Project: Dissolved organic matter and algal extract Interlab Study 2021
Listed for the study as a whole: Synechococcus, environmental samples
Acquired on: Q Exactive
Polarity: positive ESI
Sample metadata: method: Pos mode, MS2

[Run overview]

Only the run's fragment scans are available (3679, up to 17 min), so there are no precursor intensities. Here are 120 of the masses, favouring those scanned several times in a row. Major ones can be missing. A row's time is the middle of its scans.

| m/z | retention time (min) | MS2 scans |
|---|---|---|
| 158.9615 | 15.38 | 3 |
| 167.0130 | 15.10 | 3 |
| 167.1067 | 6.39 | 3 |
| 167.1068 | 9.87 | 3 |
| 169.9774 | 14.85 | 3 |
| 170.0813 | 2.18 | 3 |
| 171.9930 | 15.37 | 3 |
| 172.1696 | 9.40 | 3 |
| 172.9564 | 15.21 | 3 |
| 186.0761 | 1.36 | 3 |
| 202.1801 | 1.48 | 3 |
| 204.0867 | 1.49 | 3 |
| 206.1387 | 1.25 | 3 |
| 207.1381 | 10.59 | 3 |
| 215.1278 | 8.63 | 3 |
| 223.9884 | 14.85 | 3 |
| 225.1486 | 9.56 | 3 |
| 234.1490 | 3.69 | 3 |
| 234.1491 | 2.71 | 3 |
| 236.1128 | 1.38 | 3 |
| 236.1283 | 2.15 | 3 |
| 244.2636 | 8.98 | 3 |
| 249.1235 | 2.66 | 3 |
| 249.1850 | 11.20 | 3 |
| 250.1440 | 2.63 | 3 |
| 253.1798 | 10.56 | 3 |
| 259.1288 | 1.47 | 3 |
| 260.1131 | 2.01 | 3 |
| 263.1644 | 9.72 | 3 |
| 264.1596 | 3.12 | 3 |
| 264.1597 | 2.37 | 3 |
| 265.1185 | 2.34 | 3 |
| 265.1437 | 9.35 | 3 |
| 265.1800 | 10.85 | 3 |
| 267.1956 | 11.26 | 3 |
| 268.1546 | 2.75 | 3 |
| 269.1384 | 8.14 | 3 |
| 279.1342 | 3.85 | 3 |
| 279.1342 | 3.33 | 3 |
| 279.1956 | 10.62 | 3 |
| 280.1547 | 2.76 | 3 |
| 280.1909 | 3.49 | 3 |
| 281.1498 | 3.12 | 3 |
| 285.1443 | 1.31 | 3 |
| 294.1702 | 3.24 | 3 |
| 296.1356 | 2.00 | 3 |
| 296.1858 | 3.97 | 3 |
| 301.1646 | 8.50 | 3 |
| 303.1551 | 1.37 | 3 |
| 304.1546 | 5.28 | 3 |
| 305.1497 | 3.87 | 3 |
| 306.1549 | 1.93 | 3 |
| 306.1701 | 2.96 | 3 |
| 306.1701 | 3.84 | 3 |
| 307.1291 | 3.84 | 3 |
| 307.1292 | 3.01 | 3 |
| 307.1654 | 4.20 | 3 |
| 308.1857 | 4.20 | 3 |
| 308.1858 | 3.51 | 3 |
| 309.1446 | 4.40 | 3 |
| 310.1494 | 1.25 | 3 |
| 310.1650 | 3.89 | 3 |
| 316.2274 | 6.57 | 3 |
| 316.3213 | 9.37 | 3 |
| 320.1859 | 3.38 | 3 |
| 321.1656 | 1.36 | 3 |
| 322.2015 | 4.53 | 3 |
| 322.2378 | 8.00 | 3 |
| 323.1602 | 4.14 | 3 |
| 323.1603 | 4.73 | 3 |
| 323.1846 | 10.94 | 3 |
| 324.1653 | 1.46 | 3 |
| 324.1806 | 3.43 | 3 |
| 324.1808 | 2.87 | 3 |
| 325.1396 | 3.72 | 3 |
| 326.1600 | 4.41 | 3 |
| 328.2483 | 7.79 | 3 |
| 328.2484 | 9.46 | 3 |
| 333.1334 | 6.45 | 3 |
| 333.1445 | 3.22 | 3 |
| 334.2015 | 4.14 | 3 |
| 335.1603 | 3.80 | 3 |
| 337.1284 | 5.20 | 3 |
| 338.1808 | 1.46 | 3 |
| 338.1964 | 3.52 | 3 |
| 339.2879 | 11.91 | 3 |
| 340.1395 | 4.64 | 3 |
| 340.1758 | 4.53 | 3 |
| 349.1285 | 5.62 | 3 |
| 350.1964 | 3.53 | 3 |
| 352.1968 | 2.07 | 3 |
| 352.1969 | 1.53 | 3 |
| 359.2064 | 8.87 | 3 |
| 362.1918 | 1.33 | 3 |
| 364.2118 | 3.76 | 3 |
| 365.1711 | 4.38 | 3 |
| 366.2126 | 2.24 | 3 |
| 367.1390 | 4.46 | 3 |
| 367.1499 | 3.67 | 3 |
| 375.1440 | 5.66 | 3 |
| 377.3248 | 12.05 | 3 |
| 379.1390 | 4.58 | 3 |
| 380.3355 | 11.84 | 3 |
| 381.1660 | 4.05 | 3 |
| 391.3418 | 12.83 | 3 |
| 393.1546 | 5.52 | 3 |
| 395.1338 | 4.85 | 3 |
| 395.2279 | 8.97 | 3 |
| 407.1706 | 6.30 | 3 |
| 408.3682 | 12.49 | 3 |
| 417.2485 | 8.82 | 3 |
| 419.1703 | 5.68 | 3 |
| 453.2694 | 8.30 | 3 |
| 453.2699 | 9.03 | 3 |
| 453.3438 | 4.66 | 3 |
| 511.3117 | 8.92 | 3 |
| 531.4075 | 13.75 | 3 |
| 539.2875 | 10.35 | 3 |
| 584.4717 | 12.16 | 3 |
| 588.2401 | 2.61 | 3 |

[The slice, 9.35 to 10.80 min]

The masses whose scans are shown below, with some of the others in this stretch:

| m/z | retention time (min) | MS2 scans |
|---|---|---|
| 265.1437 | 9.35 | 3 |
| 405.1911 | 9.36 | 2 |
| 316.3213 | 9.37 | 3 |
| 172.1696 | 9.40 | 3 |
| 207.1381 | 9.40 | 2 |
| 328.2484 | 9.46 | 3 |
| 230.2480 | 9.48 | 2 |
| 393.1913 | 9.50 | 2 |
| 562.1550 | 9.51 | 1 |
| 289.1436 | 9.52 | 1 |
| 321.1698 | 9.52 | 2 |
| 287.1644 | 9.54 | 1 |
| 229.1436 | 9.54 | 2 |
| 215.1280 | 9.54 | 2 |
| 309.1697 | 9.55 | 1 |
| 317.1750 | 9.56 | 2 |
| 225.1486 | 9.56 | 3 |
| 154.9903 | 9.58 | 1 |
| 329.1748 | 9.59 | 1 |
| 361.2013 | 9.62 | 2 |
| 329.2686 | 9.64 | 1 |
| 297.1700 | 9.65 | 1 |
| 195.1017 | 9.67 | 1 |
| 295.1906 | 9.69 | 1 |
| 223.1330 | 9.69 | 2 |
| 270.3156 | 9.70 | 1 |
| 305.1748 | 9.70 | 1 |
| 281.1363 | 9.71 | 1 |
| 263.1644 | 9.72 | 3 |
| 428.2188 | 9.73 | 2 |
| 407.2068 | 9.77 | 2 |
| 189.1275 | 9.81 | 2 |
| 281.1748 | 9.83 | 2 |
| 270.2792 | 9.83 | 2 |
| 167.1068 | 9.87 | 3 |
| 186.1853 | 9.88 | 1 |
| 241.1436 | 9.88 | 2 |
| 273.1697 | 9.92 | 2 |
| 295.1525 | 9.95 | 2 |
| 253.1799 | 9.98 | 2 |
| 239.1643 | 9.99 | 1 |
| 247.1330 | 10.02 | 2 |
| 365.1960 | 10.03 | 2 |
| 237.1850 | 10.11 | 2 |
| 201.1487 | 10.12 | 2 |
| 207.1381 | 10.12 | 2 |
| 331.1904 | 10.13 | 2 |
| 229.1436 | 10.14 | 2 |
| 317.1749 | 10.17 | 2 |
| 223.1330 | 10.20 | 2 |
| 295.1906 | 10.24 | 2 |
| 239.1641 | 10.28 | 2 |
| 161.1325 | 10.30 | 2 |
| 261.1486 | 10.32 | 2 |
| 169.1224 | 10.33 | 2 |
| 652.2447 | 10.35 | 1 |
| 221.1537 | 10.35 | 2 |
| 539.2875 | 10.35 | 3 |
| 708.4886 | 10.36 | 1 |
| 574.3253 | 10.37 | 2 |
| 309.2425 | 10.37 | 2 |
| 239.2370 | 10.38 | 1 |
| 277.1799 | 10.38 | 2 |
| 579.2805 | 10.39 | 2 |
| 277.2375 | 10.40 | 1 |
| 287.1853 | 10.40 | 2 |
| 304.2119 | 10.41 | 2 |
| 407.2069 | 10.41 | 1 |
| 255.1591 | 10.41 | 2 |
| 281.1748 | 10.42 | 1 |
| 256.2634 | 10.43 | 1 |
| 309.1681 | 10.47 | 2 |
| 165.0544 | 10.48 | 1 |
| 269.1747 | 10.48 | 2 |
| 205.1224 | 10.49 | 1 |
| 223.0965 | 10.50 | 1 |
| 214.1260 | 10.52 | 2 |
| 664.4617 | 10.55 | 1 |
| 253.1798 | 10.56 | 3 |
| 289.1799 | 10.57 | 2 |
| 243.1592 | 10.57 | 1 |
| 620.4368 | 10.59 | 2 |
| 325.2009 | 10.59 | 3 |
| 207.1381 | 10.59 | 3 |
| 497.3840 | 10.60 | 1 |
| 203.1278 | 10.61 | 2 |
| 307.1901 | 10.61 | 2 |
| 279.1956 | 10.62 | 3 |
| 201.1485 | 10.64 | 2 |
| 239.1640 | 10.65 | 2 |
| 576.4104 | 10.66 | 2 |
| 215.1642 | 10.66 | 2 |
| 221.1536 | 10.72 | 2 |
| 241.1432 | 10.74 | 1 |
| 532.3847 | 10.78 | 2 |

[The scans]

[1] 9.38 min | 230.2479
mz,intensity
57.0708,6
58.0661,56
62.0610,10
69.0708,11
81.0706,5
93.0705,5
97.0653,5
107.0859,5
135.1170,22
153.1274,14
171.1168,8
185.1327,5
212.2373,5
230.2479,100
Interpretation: Likely formula C14H31NO ([M+H]+, ion C14H32NO+). Confidence 0.78.
Peak formulas, by exact mass:
  230.2479 = precursor
  212.2373 = C14H30N+ (H2O lost)
  81.0706 = C6H9+
  69.0708 = C5H9+
  62.0610 = C2H8NO+ (C12H24 lost)
  58.0661 = C3H8N+ (C11H24O lost)
  57.0708 = C4H9+ (C10H23NO lost)

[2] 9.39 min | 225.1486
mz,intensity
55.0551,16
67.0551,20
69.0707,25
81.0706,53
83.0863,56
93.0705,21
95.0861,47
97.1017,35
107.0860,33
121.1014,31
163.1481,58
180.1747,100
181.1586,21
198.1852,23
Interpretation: Ion formula C13H21O3+; adduct and structure open. Confidence 0.98.
Peak formulas, by exact mass:
  181.1586 = C12H21O+ (CO2 lost)
  163.1481 = C12H19+ (CH2O3 lost)
  107.0860 = C8H11+ (C5H10O3 lost)
  97.1017 = C7H13+ (C6H8O3 lost)
  95.0861 = C7H11+ (C6H10O3 lost)
  93.0705 = C7H9+ (C6H12O3 lost)
  83.0863 = C6H11+ (C7H10O3 lost)
  81.0706 = C6H9+ (C7H12O3 lost)
  69.0707 = C5H9+ (C8H12O3 lost)
  67.0551 = C5H7+ (C8H14O3 lost)
  55.0551 = C4H7+ (C9H14O3 lost)

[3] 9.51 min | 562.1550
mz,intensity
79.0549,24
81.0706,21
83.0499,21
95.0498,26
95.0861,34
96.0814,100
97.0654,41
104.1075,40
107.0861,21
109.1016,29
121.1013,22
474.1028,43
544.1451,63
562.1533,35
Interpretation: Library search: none. Candidate ion formulas, none certain: C26H28NO13+ 0.85. If C26H28NO13+: assigned product ions: 544.1451 C26H26NO12+, 474.1028 C22H20NO11+, 109.1016 C8H13+, 107.0861 C8H11+, 104.1075 C5H14NO+, 97.0654 C6H9O+, 96.0814 C6H10N+, 95.0861 C7H11+, 95.0498 C6H7O+, 83.0499 C5H7O+, 81.0706 C6H9+, 79.0549 C6H7+. Neutral losses: H2O to 544.1451.

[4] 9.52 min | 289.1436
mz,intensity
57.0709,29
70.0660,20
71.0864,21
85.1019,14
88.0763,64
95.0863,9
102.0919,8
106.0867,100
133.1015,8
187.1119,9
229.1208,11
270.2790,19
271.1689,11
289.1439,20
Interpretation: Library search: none. Formula: undetermined. Fragments with one fitting formula: 106.0867 C4H12NO2+, 102.0919 C5H12NO+, 95.0863 C7H11+, 88.0763 C4H10NO+, 85.1019 C6H13+, 71.0864 C5H11+, 70.0660 C4H8N+.

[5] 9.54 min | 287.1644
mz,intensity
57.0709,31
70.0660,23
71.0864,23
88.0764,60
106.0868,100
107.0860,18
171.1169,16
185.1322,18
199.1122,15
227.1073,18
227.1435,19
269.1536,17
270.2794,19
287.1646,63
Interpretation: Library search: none. Formula: undetermined. Neutral losses: H2O to 269.1536, C2H4O2 to 227.1435. Fragments with one fitting formula: 171.1169 C13H15+, 107.0860 C8H11+, 106.0868 C4H12NO2+, 88.0764 C4H10NO+, 71.0864 C5H11+, 70.0660 C4H8N+.

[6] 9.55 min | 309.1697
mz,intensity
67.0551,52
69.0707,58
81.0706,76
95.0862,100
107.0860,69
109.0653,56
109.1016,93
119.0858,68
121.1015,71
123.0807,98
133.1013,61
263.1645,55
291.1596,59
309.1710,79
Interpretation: Ion formula C17H25O5+; adduct and structure open. A better scan would help confirm this. Confidence 0.98.
Peak formulas, by exact mass:
  309.1710 = precursor
  291.1596 = C17H23O4+ (H2O lost)
  263.1645 = C16H23O3+ (CH2O2 lost)
  119.0858 = C9H11+ (C8H14O5 lost)
  109.1016 = C8H13+
  109.0653 = C7H9O+
  107.0860 = C8H11+
  95.0862 = C7H11+
  81.0706 = C6H9+
  69.0707 = C5H9+
  67.0551 = C5H7+

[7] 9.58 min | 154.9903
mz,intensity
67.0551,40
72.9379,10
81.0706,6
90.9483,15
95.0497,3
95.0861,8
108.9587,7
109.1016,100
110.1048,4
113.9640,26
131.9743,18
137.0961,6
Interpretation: Reads as iron adduct ion (FeC4H7N2O+). A better scan would help confirm this. Confidence 0.94.

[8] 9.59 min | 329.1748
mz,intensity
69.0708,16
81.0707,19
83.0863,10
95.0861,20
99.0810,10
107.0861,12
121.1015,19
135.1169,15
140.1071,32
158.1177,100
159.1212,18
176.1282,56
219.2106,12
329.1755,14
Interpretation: Tentative composition C20H25O4+. Much of the strong signal is not assigned to this ion.

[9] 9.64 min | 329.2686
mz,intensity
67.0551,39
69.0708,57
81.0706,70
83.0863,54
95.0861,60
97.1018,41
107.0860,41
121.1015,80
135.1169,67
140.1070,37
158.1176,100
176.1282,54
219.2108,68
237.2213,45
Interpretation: Ion formula C19H37O4+; adduct and structure open. Confidence 1.00. Likely class: Glycerolipids.
Peak formulas, by exact mass:
  237.2213 = C16H29O+ (C3H8O3 lost)
  219.2108 = C16H27+
  135.1169 = C10H15+
  107.0860 = C8H11+
  97.1018 = C7H13+
  95.0861 = C7H11+
  83.0863 = C6H11+
  81.0706 = C6H9+
  69.0708 = C5H9+
  67.0551 = C5H7+

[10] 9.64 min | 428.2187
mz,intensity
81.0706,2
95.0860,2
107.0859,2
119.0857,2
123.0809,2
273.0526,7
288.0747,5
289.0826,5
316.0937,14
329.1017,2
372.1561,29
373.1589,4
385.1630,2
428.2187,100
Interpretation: Likely metal adduct ion. Confidence 0.66.

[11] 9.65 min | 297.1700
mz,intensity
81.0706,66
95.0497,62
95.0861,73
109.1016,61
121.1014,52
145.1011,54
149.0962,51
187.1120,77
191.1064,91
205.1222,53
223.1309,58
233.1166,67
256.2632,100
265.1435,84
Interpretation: Likely formula C16H24O5 ([M+H]+, ion C16H25O5+). Confidence 0.85.
Peak formulas, by exact mass:
  265.1435 = C15H21O4+ (CH4O lost)
  205.1222 = C13H17O2+ (C3H8O3 lost)
  191.1064 = C12H15O2+ (C4H10O3 lost)
  187.1120 = C13H15O+
  149.0962 = C10H13O+ (C6H12O4 lost)
  145.1011 = C11H13+ (C5H12O5 lost)
  109.1016 = C8H13+ (C8H12O5 lost)
  95.0861 = C7H11+
  95.0497 = C6H7O+
  81.0706 = C6H9+

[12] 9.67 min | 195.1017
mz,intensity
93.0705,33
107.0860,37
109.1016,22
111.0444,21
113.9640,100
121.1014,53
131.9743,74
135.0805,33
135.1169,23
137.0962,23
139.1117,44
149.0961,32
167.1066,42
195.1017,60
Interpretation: Ion formula C11H15O3+; adduct and structure open. Confidence 0.99.
Peak formulas, by exact mass:
  195.1017 = precursor
  167.1066 = C10H15O2+ (CO lost)
  149.0961 = C10H13O+ (CH2O2 lost)
  139.1117 = C9H15O+ (C2O2 lost)
  137.0962 = C9H13O+ (C2H2O2 lost)
  135.0805 = C9H11O+ (C2H4O2 lost)
  111.0444 = C6H7O2+ (C5H8O lost)
  109.1016 = C8H13+ (C3H2O3 lost)
  107.0860 = C8H11+ (C3H4O3 lost)
  93.0705 = C7H9+ (C4H6O3 lost)

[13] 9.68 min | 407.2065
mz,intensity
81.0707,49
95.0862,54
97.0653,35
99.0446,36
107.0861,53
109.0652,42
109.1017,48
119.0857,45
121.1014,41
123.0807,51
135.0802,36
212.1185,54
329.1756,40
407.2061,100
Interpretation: Likely formula C22H30O7 ([M+H]+, ion C22H31O7+). Confidence 0.88.
Peak formulas, by exact mass:
  407.2061 = precursor
  329.1756 = C20H25O4+ (C2H6O3 lost)
  135.0802 = C9H11O+
  119.0857 = C9H11+
  109.1017 = C8H13+
  109.0652 = C7H9O+
  107.0861 = C8H11+
  99.0446 = C5H7O2+
  97.0653 = C6H9O+
  95.0862 = C7H11+
  81.0707 = C6H9+

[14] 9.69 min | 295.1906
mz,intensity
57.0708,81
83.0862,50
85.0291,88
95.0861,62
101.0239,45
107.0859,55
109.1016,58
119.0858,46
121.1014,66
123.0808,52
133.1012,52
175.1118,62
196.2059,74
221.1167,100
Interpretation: Ion formula C17H27O4+; adduct and structure open. Confidence 1.00.
Peak formulas, by exact mass:
  175.1118 = C12H15O+ (C5H12O3 lost)
  119.0858 = C9H11+ (C8H16O4 lost)
  109.1016 = C8H13+ (C9H14O4 lost)
  107.0859 = C8H11+ (C9H16O4 lost)
  101.0239 = C4H5O3+ (C13H22O lost)
  95.0861 = C7H11+
  85.0291 = C4H5O2+
  83.0862 = C6H11+
  57.0708 = C4H9+

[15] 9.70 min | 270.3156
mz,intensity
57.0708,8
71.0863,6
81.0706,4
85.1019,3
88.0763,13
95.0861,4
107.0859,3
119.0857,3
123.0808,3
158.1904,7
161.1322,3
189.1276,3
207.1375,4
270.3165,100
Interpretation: Tentative composition C18H40N+.

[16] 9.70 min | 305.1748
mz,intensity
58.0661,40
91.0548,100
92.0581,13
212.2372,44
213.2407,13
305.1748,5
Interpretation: Tentative composition C18H25O4+.

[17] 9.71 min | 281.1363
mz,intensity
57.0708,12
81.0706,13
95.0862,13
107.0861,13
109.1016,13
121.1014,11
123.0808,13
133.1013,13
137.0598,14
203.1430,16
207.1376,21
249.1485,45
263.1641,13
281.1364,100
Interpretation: Likely formula C13H22O5 ([M+Na]+, ion C13H22NaO5+). Another ion of the same compound would help confirm this. Confidence 0.92.
Peak formulas, by exact mass:
  281.1364 = precursor
  137.0598 = C8H9O2+
  109.1016 = C8H13+ (C5H9NaO5 lost)
  107.0861 = C8H11+ (C5H11NaO5 lost)
  95.0862 = C7H11+ (C6H11NaO5 lost)
  81.0706 = C6H9+
  57.0708 = C4H9+

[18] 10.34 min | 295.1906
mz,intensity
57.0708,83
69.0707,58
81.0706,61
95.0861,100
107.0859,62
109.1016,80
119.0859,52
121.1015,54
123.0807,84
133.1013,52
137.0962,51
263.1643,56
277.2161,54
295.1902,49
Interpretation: Likely formula C17H26O4 ([M+H]+, ion C17H27O4+). Confidence 0.85.
Peak formulas, by exact mass:
  295.1902 = precursor
  263.1643 = C16H23O3+ (CH4O lost)
  137.0962 = C9H13O+ (C8H14O3 lost)
  119.0859 = C9H11+ (C8H16O4 lost)
  109.1016 = C8H13+ (C9H14O4 lost)
  107.0859 = C8H11+ (C9H16O4 lost)
  95.0861 = C7H11+
  81.0706 = C6H9+
  69.0707 = C5H9+
  57.0708 = C4H9+

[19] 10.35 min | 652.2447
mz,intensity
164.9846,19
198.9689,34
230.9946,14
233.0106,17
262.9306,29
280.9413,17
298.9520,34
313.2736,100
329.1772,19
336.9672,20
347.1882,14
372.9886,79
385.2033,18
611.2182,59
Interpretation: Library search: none. Formula: undetermined.

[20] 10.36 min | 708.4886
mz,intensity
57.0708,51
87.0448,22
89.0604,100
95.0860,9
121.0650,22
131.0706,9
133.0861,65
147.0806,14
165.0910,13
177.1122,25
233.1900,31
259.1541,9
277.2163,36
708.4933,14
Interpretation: Tentatively Octoxynol-11, CC(C)(C)CC(C)(C)c1ccc(OCCOCCOCCOCCOCCOCCOCCOCCOCCOCCOCCO)cc1 (C36H66O12, [M+NH4]+). Confidence 0.63. Likely class: Benzene and substituted derivatives.
Ranked candidates for C36H66O12 [M+NH4]+:
  Octoxynol-11, CC(C)(C)CC(C)(C)c1ccc(OCCOCCOCCOCCOCCOCCOCCOCCOCCOCCOCCO)cc1, p=63%
  CCCCCCCCc1ccc(OCCOCCOCCOCCOCCOCCOCCOCCOCCOCCOCCO)cc1, p=3%
  none of these, p=34%
Peak formulas, by exact mass:
  708.4933 = precursor
  277.2163 = C18H29O2+
  259.1541 = C13H23O5+
  233.1900 = C16H25O+
  177.1122 = C8H17O4+
  165.0910 = C10H13O2+
  147.0806 = C10H11O+
  131.0706 = C6H11O3+
  121.0650 = C8H9O+
  95.0860 = C7H11+
  89.0604 = C4H9O2+
  87.0448 = C4H7O2+
  57.0708 = C4H9+

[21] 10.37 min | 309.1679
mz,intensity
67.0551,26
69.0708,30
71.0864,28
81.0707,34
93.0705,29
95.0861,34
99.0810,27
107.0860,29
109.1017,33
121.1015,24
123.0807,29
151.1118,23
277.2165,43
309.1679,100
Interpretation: Likely formula C15H26O5 ([M+Na]+, ion C15H26NaO5+). Another ion of the same compound would help confirm this. Confidence 0.86.
Peak formulas, by exact mass:
  309.1679 = precursor
  151.1118 = C10H15O+ (C5H11NaO4 lost)
  109.1017 = C8H13+
  107.0860 = C8H11+
  99.0810 = C6H11O+
  95.0861 = C7H11+
  93.0705 = C7H9+
  81.0707 = C6H9+
  71.0864 = C5H11+
  69.0708 = C5H9+
  67.0551 = C5H7+

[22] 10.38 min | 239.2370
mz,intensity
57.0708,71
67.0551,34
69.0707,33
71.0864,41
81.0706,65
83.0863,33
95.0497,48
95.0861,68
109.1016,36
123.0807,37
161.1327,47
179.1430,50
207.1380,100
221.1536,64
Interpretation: Ion formula C16H31O+; adduct and structure open.

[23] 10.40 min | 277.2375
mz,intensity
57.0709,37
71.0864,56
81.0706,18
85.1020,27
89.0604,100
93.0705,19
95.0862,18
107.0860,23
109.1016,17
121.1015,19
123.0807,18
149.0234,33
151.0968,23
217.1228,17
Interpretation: Tentatively 2-[2-(2-nonoxyethoxy)ethoxy]ethanol, CCCCCCCCCOCCOCCOCCO (C15H32O4, [M+H]+). Confidence 0.56.
Ranked candidates for C15H32O4 [M+H]+:
  2-[2-(2-nonoxyethoxy)ethoxy]ethanol, CCCCCCCCCOCCOCCOCCO, p=56%
  none of these, p=44%
Peak formulas, by exact mass:
  151.0968 = C6H15O4+ (C9H18 lost)
  109.1016 = C8H13+
  107.0860 = C8H11+
  95.0862 = C7H11+
  93.0705 = C7H9+
  85.1020 = C6H13+ (C9H20O4 lost)
  81.0706 = C6H9+
  71.0864 = C5H11+
  57.0709 = C4H9+

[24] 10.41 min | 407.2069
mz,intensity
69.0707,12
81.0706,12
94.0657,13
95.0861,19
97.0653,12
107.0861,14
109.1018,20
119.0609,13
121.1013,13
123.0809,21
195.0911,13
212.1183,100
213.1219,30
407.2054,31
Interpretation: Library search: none. Formula: undetermined. Fragments with one fitting formula: 119.0609 C7H7N2+, 109.1018 C8H13+, 107.0861 C8H11+, 97.0653 C6H9O+, 95.0861 C7H11+, 94.0657 C6H8N+, 81.0706 C6H9+, 69.0707 C5H9+.

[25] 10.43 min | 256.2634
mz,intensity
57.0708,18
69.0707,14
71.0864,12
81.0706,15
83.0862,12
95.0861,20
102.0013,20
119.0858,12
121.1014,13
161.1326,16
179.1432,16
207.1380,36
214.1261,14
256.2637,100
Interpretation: Tentative composition C16H34NO+.

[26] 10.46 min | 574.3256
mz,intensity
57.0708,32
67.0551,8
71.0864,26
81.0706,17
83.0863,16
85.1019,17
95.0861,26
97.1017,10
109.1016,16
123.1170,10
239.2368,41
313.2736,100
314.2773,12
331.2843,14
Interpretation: A weak lead: SQMG 16:0, C25H48O11S, [M+NH4]+. Confidence 0.68.
Peak formulas, by exact mass:
  331.2843 = C19H39O4+
  313.2736 = C19H37O3+
  239.2368 = C16H31O+
  123.1170 = C9H15+
  109.1016 = C8H13+
  97.1017 = C7H13+
  95.0861 = C7H11+
  85.1019 = C6H13+
  83.0863 = C6H11+
  81.0706 = C6H9+
  71.0864 = C5H11+
  67.0551 = C5H7+
  57.0708 = C4H9+

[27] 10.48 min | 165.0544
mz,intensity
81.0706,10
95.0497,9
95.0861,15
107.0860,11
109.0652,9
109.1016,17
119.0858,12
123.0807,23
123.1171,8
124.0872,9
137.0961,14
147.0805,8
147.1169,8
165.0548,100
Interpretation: Ion formula C9H9O3+; adduct and structure open.

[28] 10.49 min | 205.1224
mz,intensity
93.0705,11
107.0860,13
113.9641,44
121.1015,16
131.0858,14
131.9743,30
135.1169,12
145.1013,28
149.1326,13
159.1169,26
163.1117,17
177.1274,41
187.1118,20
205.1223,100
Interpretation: Ion formula C13H17O2+; adduct and structure open. Confidence 1.00.
Peak formulas, by exact mass:
  205.1223 = precursor
  187.1118 = C13H15O+ (H2O lost)
  177.1274 = C12H17O+ (CO lost)
  163.1117 = C11H15O+ (C2H2O lost)
  159.1169 = C12H15+ (CH2O2 lost)
  149.1326 = C11H17+ (C2O2 lost)
  145.1013 = C11H13+ (C2H4O2 lost)
  135.1169 = C10H15+ (C3H2O2 lost)
  131.0858 = C10H11+ (C3H6O2 lost)
  107.0860 = C8H11+ (C5H6O2 lost)
  93.0705 = C7H9+ (C6H8O2 lost)

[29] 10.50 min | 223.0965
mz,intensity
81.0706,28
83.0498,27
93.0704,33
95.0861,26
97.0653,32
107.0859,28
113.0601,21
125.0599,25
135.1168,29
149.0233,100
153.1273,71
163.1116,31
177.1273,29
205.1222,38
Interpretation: [M+H]+ of C12H14O4; a weak lead is Diethyl phthalate, CCOC(=O)c1ccccc1C(=O)OCC or something close to it. Confidence 0.56.
Ranked candidates for C12H14O4 [M+H]+:
  Diethyl phthalate, CCOC(=O)c1ccccc1C(=O)OCC, p=13%
  none of these, p=87%
Peak formulas, by exact mass:
  149.0233 = C8H5O3+ (C4H10O lost)
  135.1168 = C10H15+ (C2O4 lost)
  125.0599 = C7H9O2+ (C5H6O2 lost)
  113.0601 = C6H9O2+ (C6H6O2 lost)
  107.0859 = C8H11+ (C4H4O4 lost)
  97.0653 = C6H9O+ (C6H6O3 lost)
  95.0861 = C7H11+ (C5H4O4 lost)
  93.0704 = C7H9+ (C5H6O4 lost)
  83.0498 = C5H7O+ (C7H8O3 lost)
  81.0706 = C6H9+ (C6H6O4 lost)

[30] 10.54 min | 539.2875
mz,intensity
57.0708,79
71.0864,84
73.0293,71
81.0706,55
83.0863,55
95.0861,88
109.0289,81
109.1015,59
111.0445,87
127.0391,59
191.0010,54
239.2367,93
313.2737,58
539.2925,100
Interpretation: Appears at about the same time as scan 26, and the two masses fit one molecule, C25H48O11S, as [M+NH4]+ there and [M+H-H2O]+ here. That would make the ion C25H47O10S+.
Peak formulas, by exact mass:
  539.2925 = precursor
  313.2737 = C19H37O3+
  191.0010 = C6H7O5S+
  127.0391 = C6H7O3+
  111.0445 = C6H7O2+
  109.1015 = C8H13+
  109.0289 = C6H5O2+
  95.0861 = C7H11+
  83.0863 = C6H11+
  81.0706 = C6H9+
  73.0293 = C3H5O2+
  71.0864 = C5H11+
  57.0708 = C4H9+

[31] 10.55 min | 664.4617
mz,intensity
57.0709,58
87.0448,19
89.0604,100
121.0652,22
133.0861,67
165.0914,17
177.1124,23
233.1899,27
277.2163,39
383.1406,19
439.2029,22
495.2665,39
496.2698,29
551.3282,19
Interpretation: Tentatively Oxtoxynol-10, CC(C)(C)CC(C)(C)c1ccc(OCCOCCOCCOCCOCCOCCOCCOCCOCCOCCO)cc1 (C34H62O11, [M+NH4]+). Confidence 0.51.
Ranked candidates for C34H62O11 [M+NH4]+:
  Oxtoxynol-10, CC(C)(C)CC(C)(C)c1ccc(OCCOCCOCCOCCOCCOCCOCCOCCOCCOCCO)cc1, p=51%
  CCCCCCCCc1ccccc1OCCOCCOCCOCCOCCOCCOCCOCCOCCOCCO, p=3%
  CCCCCC(C)(C)c1ccc(OCCOCCOCCOCCOCCOCCOCCOCCOCCOCCO)cc1, p=3%
  none of these, p=43%
Peak formulas, by exact mass:
  277.2163 = C18H29O2+
  233.1899 = C16H25O+
  177.1124 = C8H17O4+
  165.0914 = C10H13O2+
  121.0652 = C8H9O+
  89.0604 = C4H9O2+
  87.0448 = C4H7O2+
  57.0709 = C4H9+

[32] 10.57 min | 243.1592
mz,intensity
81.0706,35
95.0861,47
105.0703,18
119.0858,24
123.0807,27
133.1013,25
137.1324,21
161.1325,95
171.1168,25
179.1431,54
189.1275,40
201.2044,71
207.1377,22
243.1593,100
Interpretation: Likely formula C13H22O4 ([M+H]+, ion C13H23O4+). Confidence 0.94.
Peak formulas, by exact mass:
  243.1593 = precursor
  207.1377 = C13H19O2+ (2 H2O lost)
  189.1275 = C13H17O+ (3 H2O lost)
  179.1431 = C12H19O+ (CH2O2 + H2O lost)
  171.1168 = C13H15+
  161.1325 = C12H17+
  137.1324 = C10H17+ (C3H6O4 lost)
  119.0858 = C9H11+
  105.0703 = C8H9+
  95.0861 = C7H11+ (C6H12O4 lost)
  81.0706 = C6H9+ (C7H14O4 lost)

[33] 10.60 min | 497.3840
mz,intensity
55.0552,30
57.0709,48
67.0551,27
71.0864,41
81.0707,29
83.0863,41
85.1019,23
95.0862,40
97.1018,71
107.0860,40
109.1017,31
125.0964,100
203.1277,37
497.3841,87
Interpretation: Tentative composition C29H53O6+. A better scan would help confirm this. Confidence 0.79.
Peak formulas, by exact mass:
  497.3841 = precursor
  203.1277 = C10H19O4+
  125.0964 = C8H13O+
  109.1017 = C8H13+
  107.0860 = C8H11+
  97.1018 = C7H13+
  95.0862 = C7H11+
  85.1019 = C6H13+
  83.0863 = C6H11+
  81.0707 = C6H9+
  71.0864 = C5H11+
  67.0551 = C5H7+
  57.0709 = C4H9+
  55.0552 = C4H7+

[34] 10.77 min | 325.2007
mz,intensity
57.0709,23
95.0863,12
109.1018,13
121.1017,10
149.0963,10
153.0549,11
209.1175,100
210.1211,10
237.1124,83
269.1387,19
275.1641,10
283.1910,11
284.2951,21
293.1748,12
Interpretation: Likely formula C18H28O5 ([M+H]+, ion C18H29O5+). Confidence 0.75.
Peak formulas, by exact mass:
  293.1748 = C17H25O4+ (CH4O lost)
  283.1910 = C16H27O4+ (C2H2O lost)
  275.1641 = C17H23O3+
  269.1387 = C14H21O5+ (C4H8 lost)
  237.1124 = C13H17O4+ (C5H12O lost)
  209.1175 = C12H17O3+ (C6H12O2 lost)
  153.0549 = C8H9O3+ (C10H20O2 lost)
  149.0963 = C10H13O+ (C8H16O4 lost)
  109.1018 = C8H13+
  95.0863 = C7H11+
  57.0709 = C4H9+

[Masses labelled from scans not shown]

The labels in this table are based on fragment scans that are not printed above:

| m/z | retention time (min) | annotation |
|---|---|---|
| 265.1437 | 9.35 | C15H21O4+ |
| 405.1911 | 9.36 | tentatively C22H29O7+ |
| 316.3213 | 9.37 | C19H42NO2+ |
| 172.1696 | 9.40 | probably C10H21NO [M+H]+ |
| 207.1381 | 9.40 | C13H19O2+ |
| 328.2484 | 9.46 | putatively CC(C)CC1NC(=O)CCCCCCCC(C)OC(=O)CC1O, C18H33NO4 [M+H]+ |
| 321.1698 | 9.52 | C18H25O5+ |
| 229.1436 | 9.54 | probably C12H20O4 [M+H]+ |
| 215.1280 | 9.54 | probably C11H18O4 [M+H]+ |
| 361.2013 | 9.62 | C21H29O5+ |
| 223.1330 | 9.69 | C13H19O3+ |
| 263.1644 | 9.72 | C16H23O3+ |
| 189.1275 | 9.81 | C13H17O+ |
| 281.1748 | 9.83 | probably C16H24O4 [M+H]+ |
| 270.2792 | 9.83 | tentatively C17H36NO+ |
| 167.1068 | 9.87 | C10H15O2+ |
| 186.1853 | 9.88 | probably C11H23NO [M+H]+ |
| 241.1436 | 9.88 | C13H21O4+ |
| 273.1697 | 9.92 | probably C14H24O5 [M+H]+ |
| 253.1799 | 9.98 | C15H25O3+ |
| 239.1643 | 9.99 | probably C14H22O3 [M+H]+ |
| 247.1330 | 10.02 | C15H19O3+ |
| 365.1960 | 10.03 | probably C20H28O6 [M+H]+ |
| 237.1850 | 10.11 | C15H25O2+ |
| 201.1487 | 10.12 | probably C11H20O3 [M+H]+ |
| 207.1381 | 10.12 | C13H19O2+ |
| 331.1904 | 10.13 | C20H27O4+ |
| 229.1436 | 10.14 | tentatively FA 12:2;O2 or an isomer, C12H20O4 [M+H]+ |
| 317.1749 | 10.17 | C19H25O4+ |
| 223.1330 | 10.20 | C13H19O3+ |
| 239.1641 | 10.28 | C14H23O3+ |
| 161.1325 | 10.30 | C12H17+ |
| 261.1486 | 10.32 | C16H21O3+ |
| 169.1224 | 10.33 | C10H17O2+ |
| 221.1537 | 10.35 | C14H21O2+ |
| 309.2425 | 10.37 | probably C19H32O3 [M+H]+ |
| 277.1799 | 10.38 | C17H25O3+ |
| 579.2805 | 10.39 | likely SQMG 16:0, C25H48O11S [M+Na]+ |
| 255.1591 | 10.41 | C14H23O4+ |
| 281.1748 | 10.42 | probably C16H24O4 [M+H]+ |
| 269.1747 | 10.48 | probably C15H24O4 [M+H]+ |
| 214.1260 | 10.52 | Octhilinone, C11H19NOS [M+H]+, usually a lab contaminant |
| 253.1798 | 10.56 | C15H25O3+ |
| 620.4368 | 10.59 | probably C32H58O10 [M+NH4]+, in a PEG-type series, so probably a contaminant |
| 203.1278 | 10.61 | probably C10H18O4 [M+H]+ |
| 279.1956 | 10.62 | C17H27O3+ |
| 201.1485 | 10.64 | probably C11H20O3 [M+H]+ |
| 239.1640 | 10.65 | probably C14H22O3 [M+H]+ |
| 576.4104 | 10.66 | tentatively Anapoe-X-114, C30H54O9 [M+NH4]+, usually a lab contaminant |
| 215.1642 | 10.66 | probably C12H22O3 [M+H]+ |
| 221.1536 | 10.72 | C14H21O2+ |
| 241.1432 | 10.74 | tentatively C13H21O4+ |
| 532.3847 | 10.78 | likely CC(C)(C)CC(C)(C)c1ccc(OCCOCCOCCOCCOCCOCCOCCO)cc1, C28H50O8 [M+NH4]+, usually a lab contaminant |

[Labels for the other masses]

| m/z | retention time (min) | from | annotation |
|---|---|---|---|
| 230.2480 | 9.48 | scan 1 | probably C14H31NO [M+H]+ |
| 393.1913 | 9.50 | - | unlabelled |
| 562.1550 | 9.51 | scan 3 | unlabelled |
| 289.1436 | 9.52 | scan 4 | unlabelled |
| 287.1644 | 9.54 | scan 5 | unlabelled |
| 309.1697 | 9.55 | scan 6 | probably C17H25O5+ |
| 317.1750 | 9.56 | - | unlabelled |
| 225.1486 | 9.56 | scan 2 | C13H21O3+ |
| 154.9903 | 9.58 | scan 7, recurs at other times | probably an iron adduct ion (perhaps background, or a peak's tail) |
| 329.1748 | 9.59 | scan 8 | tentatively C20H25O4+ (the spectrum may be mixed) |
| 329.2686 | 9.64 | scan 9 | C19H37O4+ |
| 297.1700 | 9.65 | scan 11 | probably C16H24O5 [M+H]+ |
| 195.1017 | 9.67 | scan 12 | C11H15O3+ |
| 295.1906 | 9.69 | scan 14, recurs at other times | C17H27O4+ (perhaps background, or a peak's tail) |
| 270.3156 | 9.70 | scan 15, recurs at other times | tentatively C18H40N+ (perhaps background, or a peak's tail) |
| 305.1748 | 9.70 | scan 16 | tentatively C18H25O4+ |
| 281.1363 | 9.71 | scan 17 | probably C13H22O5 [M+Na]+ |
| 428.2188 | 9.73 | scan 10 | probably a metal adduct ion |
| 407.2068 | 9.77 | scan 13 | probably C22H30O7 [M+H]+ |
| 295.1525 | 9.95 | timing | probably [M+Na]+ of the molecule that gives 273.1697 (C14H24O5) |
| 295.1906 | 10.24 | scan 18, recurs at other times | probably C17H26O4 [M+H]+ (perhaps background, or a peak's tail) |
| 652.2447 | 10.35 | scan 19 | unlabelled |
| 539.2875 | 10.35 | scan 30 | tentatively C25H47O10S+ |
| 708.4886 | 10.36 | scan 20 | tentatively Octoxynol-11, C36H66O12 [M+NH4]+, usually a lab contaminant |
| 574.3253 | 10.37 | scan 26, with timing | probably [M+NH4]+ of the molecule that gives 579.2805 (likely SQMG 16:0) |
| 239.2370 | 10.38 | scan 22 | probably C16H31O+ |
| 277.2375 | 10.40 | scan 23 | tentatively 2-[2-(2-nonoxyethoxy)ethoxy]ethanol, C15H32O4 [M+H]+, usually a lab contaminant |
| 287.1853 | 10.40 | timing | probably [M+H]+ of the molecule that gives 309.1681 (C15H26O5) |
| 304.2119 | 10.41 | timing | probably [M+NH4]+ of the molecule that gives 309.1681 (C15H26O5) |
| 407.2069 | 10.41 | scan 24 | unlabelled |
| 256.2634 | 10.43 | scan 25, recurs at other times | tentatively C16H34NO+ (perhaps background, or a peak's tail) |
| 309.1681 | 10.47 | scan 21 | probably C15H26O5 [M+Na]+ |
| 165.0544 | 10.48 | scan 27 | probably C9H9O3+ |
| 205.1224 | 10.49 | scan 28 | C13H17O2+ |
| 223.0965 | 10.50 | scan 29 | tentatively Diethyl phthalate or an isomer, C12H14O4 [M+H]+, usually a lab contaminant |
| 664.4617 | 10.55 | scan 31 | tentatively Oxtoxynol-10, C34H62O11 [M+NH4]+, usually a lab contaminant |
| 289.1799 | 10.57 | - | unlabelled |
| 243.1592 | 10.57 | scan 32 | probably C13H22O4 [M+H]+ |
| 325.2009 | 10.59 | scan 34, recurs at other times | probably C18H28O5 [M+H]+ (perhaps background, or a peak's tail) |
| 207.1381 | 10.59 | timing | probably [M+H-2H2O]+ of the molecule that gives 243.1592 (C13H22O4) |
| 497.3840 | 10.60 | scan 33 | tentatively C29H53O6+ |
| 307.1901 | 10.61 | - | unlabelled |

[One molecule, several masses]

- At 9.92 min, 2 masses probably come from one molecule, C14H24O5: 273.1697 [M+H]+ and 295.1525 [M+Na]+.
- At 10.39 min, 2 masses probably come from one molecule, likely SQMG 16:0 (C25H48O11S): 579.2805 [M+Na]+ and 574.3253 [M+NH4]+.
- At 10.47 min, 3 masses probably come from one molecule, C15H26O5: 309.1681 [M+Na]+, 287.1853 [M+H]+ and 304.2119 [M+NH4]+.
- At 10.57 min, 2 masses probably come from one molecule, C13H22O4: 243.1592 [M+H]+ and 207.1381 [M+H-2H2O]+.